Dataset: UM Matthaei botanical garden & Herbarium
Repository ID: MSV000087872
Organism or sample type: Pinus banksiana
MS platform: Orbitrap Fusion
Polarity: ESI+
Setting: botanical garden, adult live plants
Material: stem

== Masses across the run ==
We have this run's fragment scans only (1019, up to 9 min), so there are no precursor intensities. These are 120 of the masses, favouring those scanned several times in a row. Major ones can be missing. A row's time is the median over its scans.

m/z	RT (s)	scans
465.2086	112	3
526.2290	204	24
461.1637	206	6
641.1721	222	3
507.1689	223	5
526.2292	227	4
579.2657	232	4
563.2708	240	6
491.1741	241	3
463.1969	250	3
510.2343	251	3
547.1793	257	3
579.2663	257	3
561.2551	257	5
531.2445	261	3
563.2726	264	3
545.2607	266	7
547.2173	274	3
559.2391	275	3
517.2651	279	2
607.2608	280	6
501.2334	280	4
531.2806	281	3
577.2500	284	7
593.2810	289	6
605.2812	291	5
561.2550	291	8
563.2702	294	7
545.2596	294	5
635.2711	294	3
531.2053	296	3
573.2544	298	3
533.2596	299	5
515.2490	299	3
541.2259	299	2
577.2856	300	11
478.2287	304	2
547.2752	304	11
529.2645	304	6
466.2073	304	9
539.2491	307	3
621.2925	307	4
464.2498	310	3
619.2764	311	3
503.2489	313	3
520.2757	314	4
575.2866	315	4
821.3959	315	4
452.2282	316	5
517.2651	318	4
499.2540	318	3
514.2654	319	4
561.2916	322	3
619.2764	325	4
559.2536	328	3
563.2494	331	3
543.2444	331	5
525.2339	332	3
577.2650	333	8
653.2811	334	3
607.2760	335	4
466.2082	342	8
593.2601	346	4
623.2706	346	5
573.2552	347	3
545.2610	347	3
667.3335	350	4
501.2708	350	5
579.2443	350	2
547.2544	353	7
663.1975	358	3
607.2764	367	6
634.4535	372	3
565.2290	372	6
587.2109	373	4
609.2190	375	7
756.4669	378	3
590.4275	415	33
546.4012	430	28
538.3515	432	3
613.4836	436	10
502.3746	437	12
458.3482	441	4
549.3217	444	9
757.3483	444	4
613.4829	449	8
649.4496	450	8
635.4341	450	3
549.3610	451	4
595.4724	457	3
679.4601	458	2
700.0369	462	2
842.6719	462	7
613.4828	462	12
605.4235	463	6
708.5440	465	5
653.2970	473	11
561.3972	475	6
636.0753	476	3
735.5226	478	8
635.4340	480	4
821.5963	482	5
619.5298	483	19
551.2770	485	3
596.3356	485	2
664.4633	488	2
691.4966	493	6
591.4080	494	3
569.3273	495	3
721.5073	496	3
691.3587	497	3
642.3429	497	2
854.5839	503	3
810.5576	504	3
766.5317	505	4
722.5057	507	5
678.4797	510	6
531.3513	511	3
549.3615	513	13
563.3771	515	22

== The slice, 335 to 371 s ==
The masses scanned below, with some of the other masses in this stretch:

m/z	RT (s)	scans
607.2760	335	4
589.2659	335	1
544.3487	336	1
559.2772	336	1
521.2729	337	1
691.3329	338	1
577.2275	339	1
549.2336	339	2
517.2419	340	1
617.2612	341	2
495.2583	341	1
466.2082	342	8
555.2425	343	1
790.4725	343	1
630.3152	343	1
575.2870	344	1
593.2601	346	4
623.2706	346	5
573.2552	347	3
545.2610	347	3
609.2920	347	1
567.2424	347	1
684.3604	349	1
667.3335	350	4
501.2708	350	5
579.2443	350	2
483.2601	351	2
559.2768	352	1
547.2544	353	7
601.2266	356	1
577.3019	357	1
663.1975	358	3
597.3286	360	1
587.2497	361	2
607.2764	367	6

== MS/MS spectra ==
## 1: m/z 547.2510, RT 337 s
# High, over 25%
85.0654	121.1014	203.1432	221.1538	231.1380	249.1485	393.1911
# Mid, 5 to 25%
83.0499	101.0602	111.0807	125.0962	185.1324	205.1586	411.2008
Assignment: Tentative composition C29H39O10+. A better scan would help confirm this. Estimated probability 0.59.
Annotated peaks: m/z 411.2008 C21H31O8+ loss of C8H8O2; m/z 393.1911 C21H29O7+ loss of C8H10O3; m/z 249.1485 C15H21O3+; m/z 231.1380 C15H19O2+; m/z 221.1538 C14H21O2+; m/z 205.1586 C14H21O+; m/z 203.1432 C14H19O+; m/z 185.1324 C14H17+; m/z 125.0962 C8H13O+; m/z 121.1014 C9H13+; m/z 111.0807 C7H11O+; m/z 101.0602 C5H9O2+; m/z 85.0654 C5H9O+; m/z 83.0499 C5H7O+

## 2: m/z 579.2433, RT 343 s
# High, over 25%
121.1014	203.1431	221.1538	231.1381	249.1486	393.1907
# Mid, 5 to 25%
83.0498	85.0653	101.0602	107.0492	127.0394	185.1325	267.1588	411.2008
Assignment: Ion formula C29H39O12+; adduct and structure open. Estimated probability 0.94. Class: Prenol lipids.
Annotated peaks: m/z 411.2008 C21H31O8+ loss of C8H8O4; m/z 393.1907 C21H29O7+ loss of C8H10O5; m/z 267.1588 C15H23O4+; m/z 249.1486 C15H21O3+; m/z 231.1381 C15H19O2+; m/z 221.1538 C14H21O2+; m/z 203.1431 C14H19O+; m/z 185.1325 C14H17+; m/z 127.0394 C6H7O3+; m/z 121.1014 C9H13+; m/z 107.0492 C7H7O+; m/z 101.0602 C5H9O2+; m/z 85.0653 C5H9O+; m/z 83.0498 C5H7O+

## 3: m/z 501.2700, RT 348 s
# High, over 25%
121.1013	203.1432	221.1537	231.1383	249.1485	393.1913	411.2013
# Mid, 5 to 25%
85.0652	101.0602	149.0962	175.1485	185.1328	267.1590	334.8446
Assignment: Tentative composition C25H41O10+. A better scan would help confirm this. Estimated probability 0.80.
Annotated peaks: m/z 411.2013 C21H31O8+ loss of C4H10O2; m/z 267.1590 C15H23O4+; m/z 249.1485 C15H21O3+; m/z 231.1383 C15H19O2+; m/z 221.1537 C14H21O2+; m/z 203.1432 C14H19O+; m/z 185.1328 C14H17+; m/z 175.1485 C13H19+; m/z 149.0962 C10H13O+; m/z 121.1013 C9H13+; m/z 101.0602 C5H9O2+; m/z 85.0652 C5H9O+

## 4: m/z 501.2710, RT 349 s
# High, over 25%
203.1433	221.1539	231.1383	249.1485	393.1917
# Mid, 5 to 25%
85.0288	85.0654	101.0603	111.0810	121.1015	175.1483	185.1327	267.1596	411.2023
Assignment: Tentative composition C25H41O10+. A better scan would help confirm this. Estimated probability 0.75.
Annotated peaks: m/z 411.2023 C21H31O8+ loss of C4H10O2; m/z 267.1596 C15H23O4+; m/z 249.1485 C15H21O3+; m/z 231.1383 C15H19O2+; m/z 221.1539 C14H21O2+; m/z 203.1433 C14H19O+; m/z 185.1327 C14H17+; m/z 175.1483 C13H19+; m/z 121.1015 C9H13+; m/z 111.0810 C7H11O+; m/z 101.0603 C5H9O2+; m/z 85.0654 C5H9O+; m/z 85.0288 C4H5O2+

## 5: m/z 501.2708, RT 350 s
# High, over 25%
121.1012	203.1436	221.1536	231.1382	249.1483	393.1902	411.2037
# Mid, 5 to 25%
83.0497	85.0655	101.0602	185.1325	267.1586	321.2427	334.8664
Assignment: Tentative composition C25H41O10+. A better scan would help confirm this. Estimated probability 0.76.
Annotated peaks: m/z 411.2037 C21H31O8+ loss of C4H10O2; m/z 321.2427 C20H33O3+ loss of C5H8O7; m/z 267.1586 C15H23O4+; m/z 249.1483 C15H21O3+; m/z 231.1382 C15H19O2+; m/z 221.1536 C14H21O2+; m/z 203.1436 C14H19O+; m/z 185.1325 C14H17+; m/z 121.1012 C9H13+; m/z 101.0602 C5H9O2+; m/z 85.0655 C5H9O+; m/z 83.0497 C5H7O+

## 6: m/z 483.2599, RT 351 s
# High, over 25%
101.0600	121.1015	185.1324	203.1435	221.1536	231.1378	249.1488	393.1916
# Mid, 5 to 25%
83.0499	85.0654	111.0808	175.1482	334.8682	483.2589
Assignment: Tentative composition C25H39O9+. Estimated probability 0.65.
Annotated peaks: m/z 483.2589 C25H39O9+ precursor; m/z 393.1916 C21H29O7+ loss of C4H10O2; m/z 249.1488 C15H21O3+; m/z 231.1378 C15H19O2+; m/z 221.1536 C14H21O2+; m/z 203.1435 C14H19O+; m/z 185.1324 C14H17+; m/z 175.1482 C13H19+; m/z 121.1015 C9H13+; m/z 111.0808 C7H11O+; m/z 101.0600 C5H9O2+; m/z 85.0654 C5H9O+; m/z 83.0499 C5H7O+

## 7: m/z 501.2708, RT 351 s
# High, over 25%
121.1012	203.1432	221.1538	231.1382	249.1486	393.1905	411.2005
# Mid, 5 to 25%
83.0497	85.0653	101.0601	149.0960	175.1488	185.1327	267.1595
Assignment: Tentative composition C25H41O10+. A better scan would help confirm this. Estimated probability 0.74.
Annotated peaks: m/z 411.2005 C21H31O8+ loss of C4H10O2; m/z 267.1595 C15H23O4+; m/z 249.1486 C15H21O3+; m/z 231.1382 C15H19O2+; m/z 221.1538 C14H21O2+; m/z 203.1432 C14H19O+; m/z 185.1327 C14H17+; m/z 175.1488 C13H19+; m/z 149.0960 C10H13O+; m/z 121.1012 C9H13+; m/z 101.0601 C5H9O2+; m/z 85.0653 C5H9O+; m/z 83.0497 C5H7O+

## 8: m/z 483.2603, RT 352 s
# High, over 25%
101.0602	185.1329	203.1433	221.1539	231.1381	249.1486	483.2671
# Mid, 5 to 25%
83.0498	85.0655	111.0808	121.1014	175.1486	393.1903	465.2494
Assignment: Tentative composition C25H39O9+. Estimated probability 0.65.
Annotated peaks: m/z 465.2494 C25H37O8+ loss of H2O; m/z 393.1903 C21H29O7+ loss of C4H10O2; m/z 249.1486 C15H21O3+; m/z 231.1381 C15H19O2+; m/z 221.1539 C14H21O2+; m/z 203.1433 C14H19O+; m/z 185.1329 C14H17+; m/z 175.1486 C13H19+; m/z 121.1014 C9H13+; m/z 111.0808 C7H11O+; m/z 101.0602 C5H9O2+; m/z 85.0655 C5H9O+; m/z 83.0498 C5H7O+

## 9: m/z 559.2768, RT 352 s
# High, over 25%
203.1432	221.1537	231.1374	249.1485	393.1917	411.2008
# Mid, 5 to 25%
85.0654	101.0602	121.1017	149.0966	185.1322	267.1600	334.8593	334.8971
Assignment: Ion formula C27H43O12+; adduct and structure open. Estimated probability 0.96.
Annotated peaks: m/z 411.2008 C21H31O8+ loss of C6H12O4; m/z 393.1917 C21H29O7+ loss of C6H14O5; m/z 267.1600 C15H23O4+; m/z 249.1485 C15H21O3+; m/z 231.1374 C15H19O2+; m/z 221.1537 C14H21O2+; m/z 203.1432 C14H19O+; m/z 185.1322 C14H17+; m/z 149.0966 C10H13O+; m/z 121.1017 C9H13+; m/z 101.0602 C5H9O2+; m/z 85.0654 C5H9O+

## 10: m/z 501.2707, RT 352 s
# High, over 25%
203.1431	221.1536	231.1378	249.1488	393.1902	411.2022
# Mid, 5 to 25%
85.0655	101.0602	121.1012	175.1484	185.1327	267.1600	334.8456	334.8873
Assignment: Tentative composition C25H41O10+. A better scan would help confirm this. Estimated probability 0.70.
Annotated peaks: m/z 411.2022 C21H31O8+ loss of C4H10O2; m/z 267.1600 C15H23O4+; m/z 249.1488 C15H21O3+; m/z 231.1378 C15H19O2+; m/z 221.1536 C14H21O2+; m/z 203.1431 C14H19O+; m/z 185.1327 C14H17+; m/z 175.1484 C13H19+; m/z 121.1012 C9H13+; m/z 101.0602 C5H9O2+; m/z 85.0655 C5H9O+

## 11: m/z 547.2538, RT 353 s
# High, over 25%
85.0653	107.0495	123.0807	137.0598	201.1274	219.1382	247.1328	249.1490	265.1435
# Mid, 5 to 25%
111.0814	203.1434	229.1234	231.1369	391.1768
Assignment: Ion formula C29H39O10+; adduct and structure open. Estimated probability 0.96. Class: Prenol lipids.
Annotated peaks: m/z 391.1768 C21H27O7+ loss of C8H12O3; m/z 265.1435 C15H21O4+; m/z 249.1490 C15H21O3+; m/z 247.1328 C15H19O3+; m/z 229.1234 C15H17O2+; m/z 219.1382 C14H19O2+; m/z 203.1434 C14H19O+; m/z 201.1274 C14H17O+; m/z 137.0598 C8H9O2+; m/z 123.0807 C8H11O+; m/z 111.0814 C7H11O+; m/z 107.0495 C7H7O+; m/z 85.0653 C5H9O+

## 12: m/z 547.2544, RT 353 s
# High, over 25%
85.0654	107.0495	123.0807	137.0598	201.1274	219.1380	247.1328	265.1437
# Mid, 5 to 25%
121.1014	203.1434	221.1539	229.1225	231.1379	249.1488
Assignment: Ion formula C29H39O10+; adduct and structure open. Estimated probability 0.96. Class: Prenol lipids.
Annotated peaks: m/z 265.1437 C15H21O4+; m/z 249.1488 C15H21O3+; m/z 247.1328 C15H19O3+; m/z 231.1379 C15H19O2+; m/z 229.1225 C15H17O2+; m/z 221.1539 C14H21O2+; m/z 219.1380 C14H19O2+; m/z 203.1434 C14H19O+; m/z 201.1274 C14H17O+; m/z 137.0598 C8H9O2+; m/z 123.0807 C8H11O+; m/z 121.1014 C9H13+; m/z 107.0495 C7H7O+; m/z 85.0654 C5H9O+

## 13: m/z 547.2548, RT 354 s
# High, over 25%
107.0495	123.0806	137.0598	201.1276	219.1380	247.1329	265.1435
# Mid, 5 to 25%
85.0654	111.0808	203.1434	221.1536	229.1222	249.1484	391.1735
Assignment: C29H39O10+; most likely C29H38O10 as [M+H]+. No structure assigned. Estimated probability 0.84. Class: Prenol lipids.
Annotated peaks: m/z 391.1735 C21H27O7+ loss of C8H12O3; m/z 265.1435 C15H21O4+; m/z 249.1484 C15H21O3+; m/z 247.1329 C15H19O3+; m/z 229.1222 C15H17O2+; m/z 221.1536 C14H21O2+; m/z 219.1380 C14H19O2+; m/z 203.1434 C14H19O+; m/z 201.1276 C14H17O+; m/z 137.0598 C8H9O2+; m/z 123.0806 C8H11O+; m/z 111.0808 C7H11O+; m/z 107.0495 C7H7O+; m/z 85.0654 C5H9O+

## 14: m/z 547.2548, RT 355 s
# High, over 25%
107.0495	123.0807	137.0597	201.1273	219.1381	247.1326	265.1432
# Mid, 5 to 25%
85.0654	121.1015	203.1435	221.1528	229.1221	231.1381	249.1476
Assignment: C29H39O10+; most likely C29H38O10 as [M+H]+. No structure assigned. Estimated probability 0.84. Class: Prenol lipids.
Annotated peaks: m/z 265.1432 C15H21O4+; m/z 249.1476 C15H21O3+; m/z 247.1326 C15H19O3+; m/z 231.1381 C15H19O2+; m/z 229.1221 C15H17O2+; m/z 221.1528 C14H21O2+; m/z 219.1381 C14H19O2+; m/z 203.1435 C14H19O+; m/z 201.1273 C14H17O+; m/z 137.0597 C8H9O2+; m/z 123.0807 C8H11O+; m/z 121.1015 C9H13+; m/z 107.0495 C7H7O+; m/z 85.0654 C5H9O+

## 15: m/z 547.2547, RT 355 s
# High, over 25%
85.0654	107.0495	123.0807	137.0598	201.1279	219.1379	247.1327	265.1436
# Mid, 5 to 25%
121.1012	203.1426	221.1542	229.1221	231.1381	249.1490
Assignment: C29H39O10+; most likely C29H38O10 as [M+H]+. No structure assigned. Estimated probability 0.84. Class: Prenol lipids.
Annotated peaks: m/z 265.1436 C15H21O4+; m/z 249.1490 C15H21O3+; m/z 247.1327 C15H19O3+; m/z 231.1381 C15H19O2+; m/z 229.1221 C15H17O2+; m/z 221.1542 C14H21O2+; m/z 219.1379 C14H19O2+; m/z 203.1426 C14H19O+; m/z 201.1279 C14H17O+; m/z 137.0598 C8H9O2+; m/z 123.0807 C8H11O+; m/z 121.1012 C9H13+; m/z 107.0495 C7H7O+; m/z 85.0654 C5H9O+

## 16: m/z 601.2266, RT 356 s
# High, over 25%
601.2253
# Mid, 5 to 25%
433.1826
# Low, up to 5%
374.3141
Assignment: C29H38NaO12+; most likely C29H38O12 as [M+Na]+. No structure assigned. A better scan would help confirm this. Estimated probability 0.86.
Annotated peaks: m/z 601.2253 C29H38NaO12+ precursor; m/z 433.1826 C21H30NaO8+ loss of C8H8O4

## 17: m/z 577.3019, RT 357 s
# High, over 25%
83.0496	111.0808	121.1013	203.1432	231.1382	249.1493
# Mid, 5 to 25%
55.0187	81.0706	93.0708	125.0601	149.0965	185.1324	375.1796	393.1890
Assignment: Formula candidates: C31H45O10+, score 0.79. The first would be C31H44O10 as [M+H]+. Assuming C31H45O10+: peaks explained: 375.1796 C21H27O6+, 249.1493 C15H21O3+, 231.1382 C15H19O2+, 203.1432 C14H19O+, 185.1324 C14H17+, 149.0965 C10H13O+, 125.0601 C7H9O2+, 121.1013 C9H13+, 111.0808 C7H11O+, 93.0708 C7H9+, 83.0496 C5H7O+, 81.0706 C6H9+, 55.0187 C3H3O+.

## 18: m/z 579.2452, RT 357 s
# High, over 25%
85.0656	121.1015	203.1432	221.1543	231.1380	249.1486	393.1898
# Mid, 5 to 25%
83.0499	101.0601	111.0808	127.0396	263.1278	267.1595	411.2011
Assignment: Ion formula C29H39O12+; adduct and structure open. Estimated probability 0.94. Class: Prenol lipids.
Annotated peaks: m/z 411.2011 C21H31O8+ loss of C8H8O4; m/z 393.1898 C21H29O7+ loss of C8H10O5; m/z 267.1595 C15H23O4+; m/z 263.1278 C15H19O4+; m/z 249.1486 C15H21O3+; m/z 231.1380 C15H19O2+; m/z 221.1543 C14H21O2+; m/z 203.1432 C14H19O+; m/z 127.0396 C6H7O3+; m/z 121.1015 C9H13+; m/z 111.0808 C7H11O+; m/z 101.0601 C5H9O2+; m/z 85.0656 C5H9O+; m/z 83.0499 C5H7O+

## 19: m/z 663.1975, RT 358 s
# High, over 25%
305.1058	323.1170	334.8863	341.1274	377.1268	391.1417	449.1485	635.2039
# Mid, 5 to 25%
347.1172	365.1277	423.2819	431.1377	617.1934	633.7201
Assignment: Neutral losses: CO to 635.2039, CH2O2 to 617.1934.

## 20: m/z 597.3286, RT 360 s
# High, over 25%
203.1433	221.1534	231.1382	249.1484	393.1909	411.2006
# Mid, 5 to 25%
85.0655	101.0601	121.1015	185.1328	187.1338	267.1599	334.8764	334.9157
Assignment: Low-mass fragments fit 121.1015 C9H13+, 101.0601 C5H9O2+, 85.0655 C5H9O+. Formula candidates: C31H49O11+, score 0.27.

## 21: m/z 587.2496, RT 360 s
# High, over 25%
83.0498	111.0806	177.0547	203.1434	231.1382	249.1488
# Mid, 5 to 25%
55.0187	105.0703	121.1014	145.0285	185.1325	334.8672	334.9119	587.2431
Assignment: Ion formula C31H39O11+; adduct and structure open. Estimated probability 0.90.
Annotated peaks: m/z 587.2431 C31H39O11+ precursor; m/z 249.1488 C15H21O3+; m/z 231.1382 C15H19O2+; m/z 203.1434 C14H19O+; m/z 185.1325 C14H17+; m/z 177.0547 C10H9O3+; m/z 145.0285 C9H5O2+; m/z 121.1014 C9H13+; m/z 111.0806 C7H11O+; m/z 105.0703 C8H9+; m/z 83.0498 C5H7O+; m/z 55.0187 C3H3O+

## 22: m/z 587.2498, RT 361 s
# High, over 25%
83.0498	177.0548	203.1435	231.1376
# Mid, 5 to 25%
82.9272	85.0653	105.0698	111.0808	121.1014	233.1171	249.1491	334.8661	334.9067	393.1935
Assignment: Ion formula C31H39O11+; adduct and structure open. Estimated probability 0.90.
Annotated peaks: m/z 249.1491 C15H21O3+; m/z 233.1171 C14H17O3+; m/z 231.1376 C15H19O2+; m/z 203.1435 C14H19O+; m/z 177.0548 C10H9O3+; m/z 121.1014 C9H13+; m/z 111.0808 C7H11O+; m/z 105.0698 C8H9+; m/z 85.0653 C5H9O+; m/z 83.0498 C5H7O+

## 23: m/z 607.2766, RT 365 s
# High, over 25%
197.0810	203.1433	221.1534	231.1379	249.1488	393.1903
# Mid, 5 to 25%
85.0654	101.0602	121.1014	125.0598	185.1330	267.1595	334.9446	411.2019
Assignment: Tentative composition C31H43O12+. Estimated probability 0.65.
Annotated peaks: m/z 411.2019 C21H31O8+ loss of C10H12O4; m/z 393.1903 C21H29O7+; m/z 267.1595 C15H23O4+; m/z 249.1488 C15H21O3+; m/z 231.1379 C15H19O2+; m/z 221.1534 C14H21O2+; m/z 203.1433 C14H19O+; m/z 197.0810 C10H13O4+; m/z 185.1330 C14H17+; m/z 125.0598 C7H9O2+; m/z 121.1014 C9H13+; m/z 101.0602 C5H9O2+; m/z 85.0654 C5H9O+

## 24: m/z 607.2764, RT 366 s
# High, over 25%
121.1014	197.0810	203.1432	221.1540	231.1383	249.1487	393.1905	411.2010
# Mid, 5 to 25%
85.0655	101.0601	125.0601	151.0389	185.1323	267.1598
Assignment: Tentative composition C31H43O12+. Estimated probability 0.65.
Annotated peaks: m/z 411.2010 C21H31O8+ loss of C10H12O4; m/z 393.1905 C21H29O7+; m/z 267.1598 C15H23O4+; m/z 249.1487 C15H21O3+; m/z 231.1383 C15H19O2+; m/z 221.1540 C14H21O2+; m/z 203.1432 C14H19O+; m/z 197.0810 C10H13O4+; m/z 185.1323 C14H17+; m/z 151.0389 C8H7O3+; m/z 125.0601 C7H9O2+; m/z 121.1014 C9H13+; m/z 101.0601 C5H9O2+; m/z 85.0655 C5H9O+

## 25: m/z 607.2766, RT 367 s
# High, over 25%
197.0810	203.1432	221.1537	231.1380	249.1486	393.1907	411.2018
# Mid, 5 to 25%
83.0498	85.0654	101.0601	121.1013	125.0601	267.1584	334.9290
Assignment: Tentative composition C31H43O12+. Estimated probability 0.65.
Annotated peaks: m/z 411.2018 C21H31O8+ loss of C10H12O4; m/z 393.1907 C21H29O7+; m/z 267.1584 C15H23O4+; m/z 249.1486 C15H21O3+; m/z 231.1380 C15H19O2+; m/z 221.1537 C14H21O2+; m/z 203.1432 C14H19O+; m/z 197.0810 C10H13O4+; m/z 125.0601 C7H9O2+; m/z 121.1013 C9H13+; m/z 101.0601 C5H9O2+; m/z 85.0654 C5H9O+; m/z 83.0498 C5H7O+

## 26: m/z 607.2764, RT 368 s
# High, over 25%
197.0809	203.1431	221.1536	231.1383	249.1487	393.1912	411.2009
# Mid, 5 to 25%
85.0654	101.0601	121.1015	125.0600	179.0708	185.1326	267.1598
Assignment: Tentative composition C31H43O12+. Estimated probability 0.65.
Annotated peaks: m/z 411.2009 C21H31O8+ loss of C10H12O4; m/z 393.1912 C21H29O7+; m/z 267.1598 C15H23O4+; m/z 249.1487 C15H21O3+; m/z 231.1383 C15H19O2+; m/z 221.1536 C14H21O2+; m/z 203.1431 C14H19O+; m/z 197.0809 C10H13O4+; m/z 185.1326 C14H17+; m/z 179.0708 C10H11O3+; m/z 125.0600 C7H9O2+; m/z 121.1015 C9H13+; m/z 101.0601 C5H9O2+; m/z 85.0654 C5H9O+

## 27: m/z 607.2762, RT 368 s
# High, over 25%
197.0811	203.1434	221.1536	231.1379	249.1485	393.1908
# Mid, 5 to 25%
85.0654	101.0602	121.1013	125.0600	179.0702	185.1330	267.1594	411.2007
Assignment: Tentative composition C31H43O12+. Estimated probability 0.65.
Annotated peaks: m/z 411.2007 C21H31O8+ loss of C10H12O4; m/z 393.1908 C21H29O7+; m/z 267.1594 C15H23O4+; m/z 249.1485 C15H21O3+; m/z 231.1379 C15H19O2+; m/z 221.1536 C14H21O2+; m/z 203.1434 C14H19O+; m/z 197.0811 C10H13O4+; m/z 185.1330 C14H17+; m/z 179.0702 C10H11O3+; m/z 125.0600 C7H9O2+; m/z 121.1013 C9H13+; m/z 101.0602 C5H9O2+; m/z 85.0654 C5H9O+

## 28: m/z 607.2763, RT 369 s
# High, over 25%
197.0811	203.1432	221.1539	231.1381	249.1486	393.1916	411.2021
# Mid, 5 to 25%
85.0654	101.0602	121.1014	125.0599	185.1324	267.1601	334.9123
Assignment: Tentative composition C31H43O12+. Estimated probability 0.65.
Annotated peaks: m/z 411.2021 C21H31O8+ loss of C10H12O4; m/z 393.1916 C21H29O7+; m/z 267.1601 C15H23O4+; m/z 249.1486 C15H21O3+; m/z 231.1381 C15H19O2+; m/z 221.1539 C14H21O2+; m/z 203.1432 C14H19O+; m/z 197.0811 C10H13O4+; m/z 185.1324 C14H17+; m/z 125.0599 C7H9O2+; m/z 121.1014 C9H13+; m/z 101.0602 C5H9O2+; m/z 85.0654 C5H9O+

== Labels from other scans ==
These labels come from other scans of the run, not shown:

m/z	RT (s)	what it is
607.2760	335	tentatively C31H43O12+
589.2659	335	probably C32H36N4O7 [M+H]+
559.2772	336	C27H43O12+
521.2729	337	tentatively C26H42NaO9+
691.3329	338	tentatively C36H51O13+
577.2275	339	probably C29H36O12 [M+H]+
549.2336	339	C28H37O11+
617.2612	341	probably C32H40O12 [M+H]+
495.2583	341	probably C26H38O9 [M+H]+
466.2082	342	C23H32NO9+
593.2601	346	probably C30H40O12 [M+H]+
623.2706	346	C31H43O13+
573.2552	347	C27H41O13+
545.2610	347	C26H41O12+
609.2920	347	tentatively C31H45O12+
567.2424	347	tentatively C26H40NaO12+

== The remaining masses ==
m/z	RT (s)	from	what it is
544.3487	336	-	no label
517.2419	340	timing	probably [M+Na]+ of the molecule that gives 495.2583 (C26H38O9)
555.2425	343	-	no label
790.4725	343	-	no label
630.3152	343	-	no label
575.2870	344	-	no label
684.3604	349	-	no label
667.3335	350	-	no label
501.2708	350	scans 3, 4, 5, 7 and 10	tentatively C25H41O10+
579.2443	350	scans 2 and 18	C29H39O12+
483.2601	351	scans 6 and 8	tentatively C25H39O9+
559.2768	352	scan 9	C27H43O12+
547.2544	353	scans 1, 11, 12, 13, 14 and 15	probably C29H38O10 [M+H]+
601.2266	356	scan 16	probably C29H38O12 [M+Na]+
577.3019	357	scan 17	no label
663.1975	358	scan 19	no label
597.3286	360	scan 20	no label
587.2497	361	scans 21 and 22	C31H39O11+
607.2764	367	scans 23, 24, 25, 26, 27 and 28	tentatively C31H43O12+

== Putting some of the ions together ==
- At 341 s, 2 masses probably come from one molecule, C26H38O9: 495.2583 [M+H]+ and 517.2419 [M+Na]+.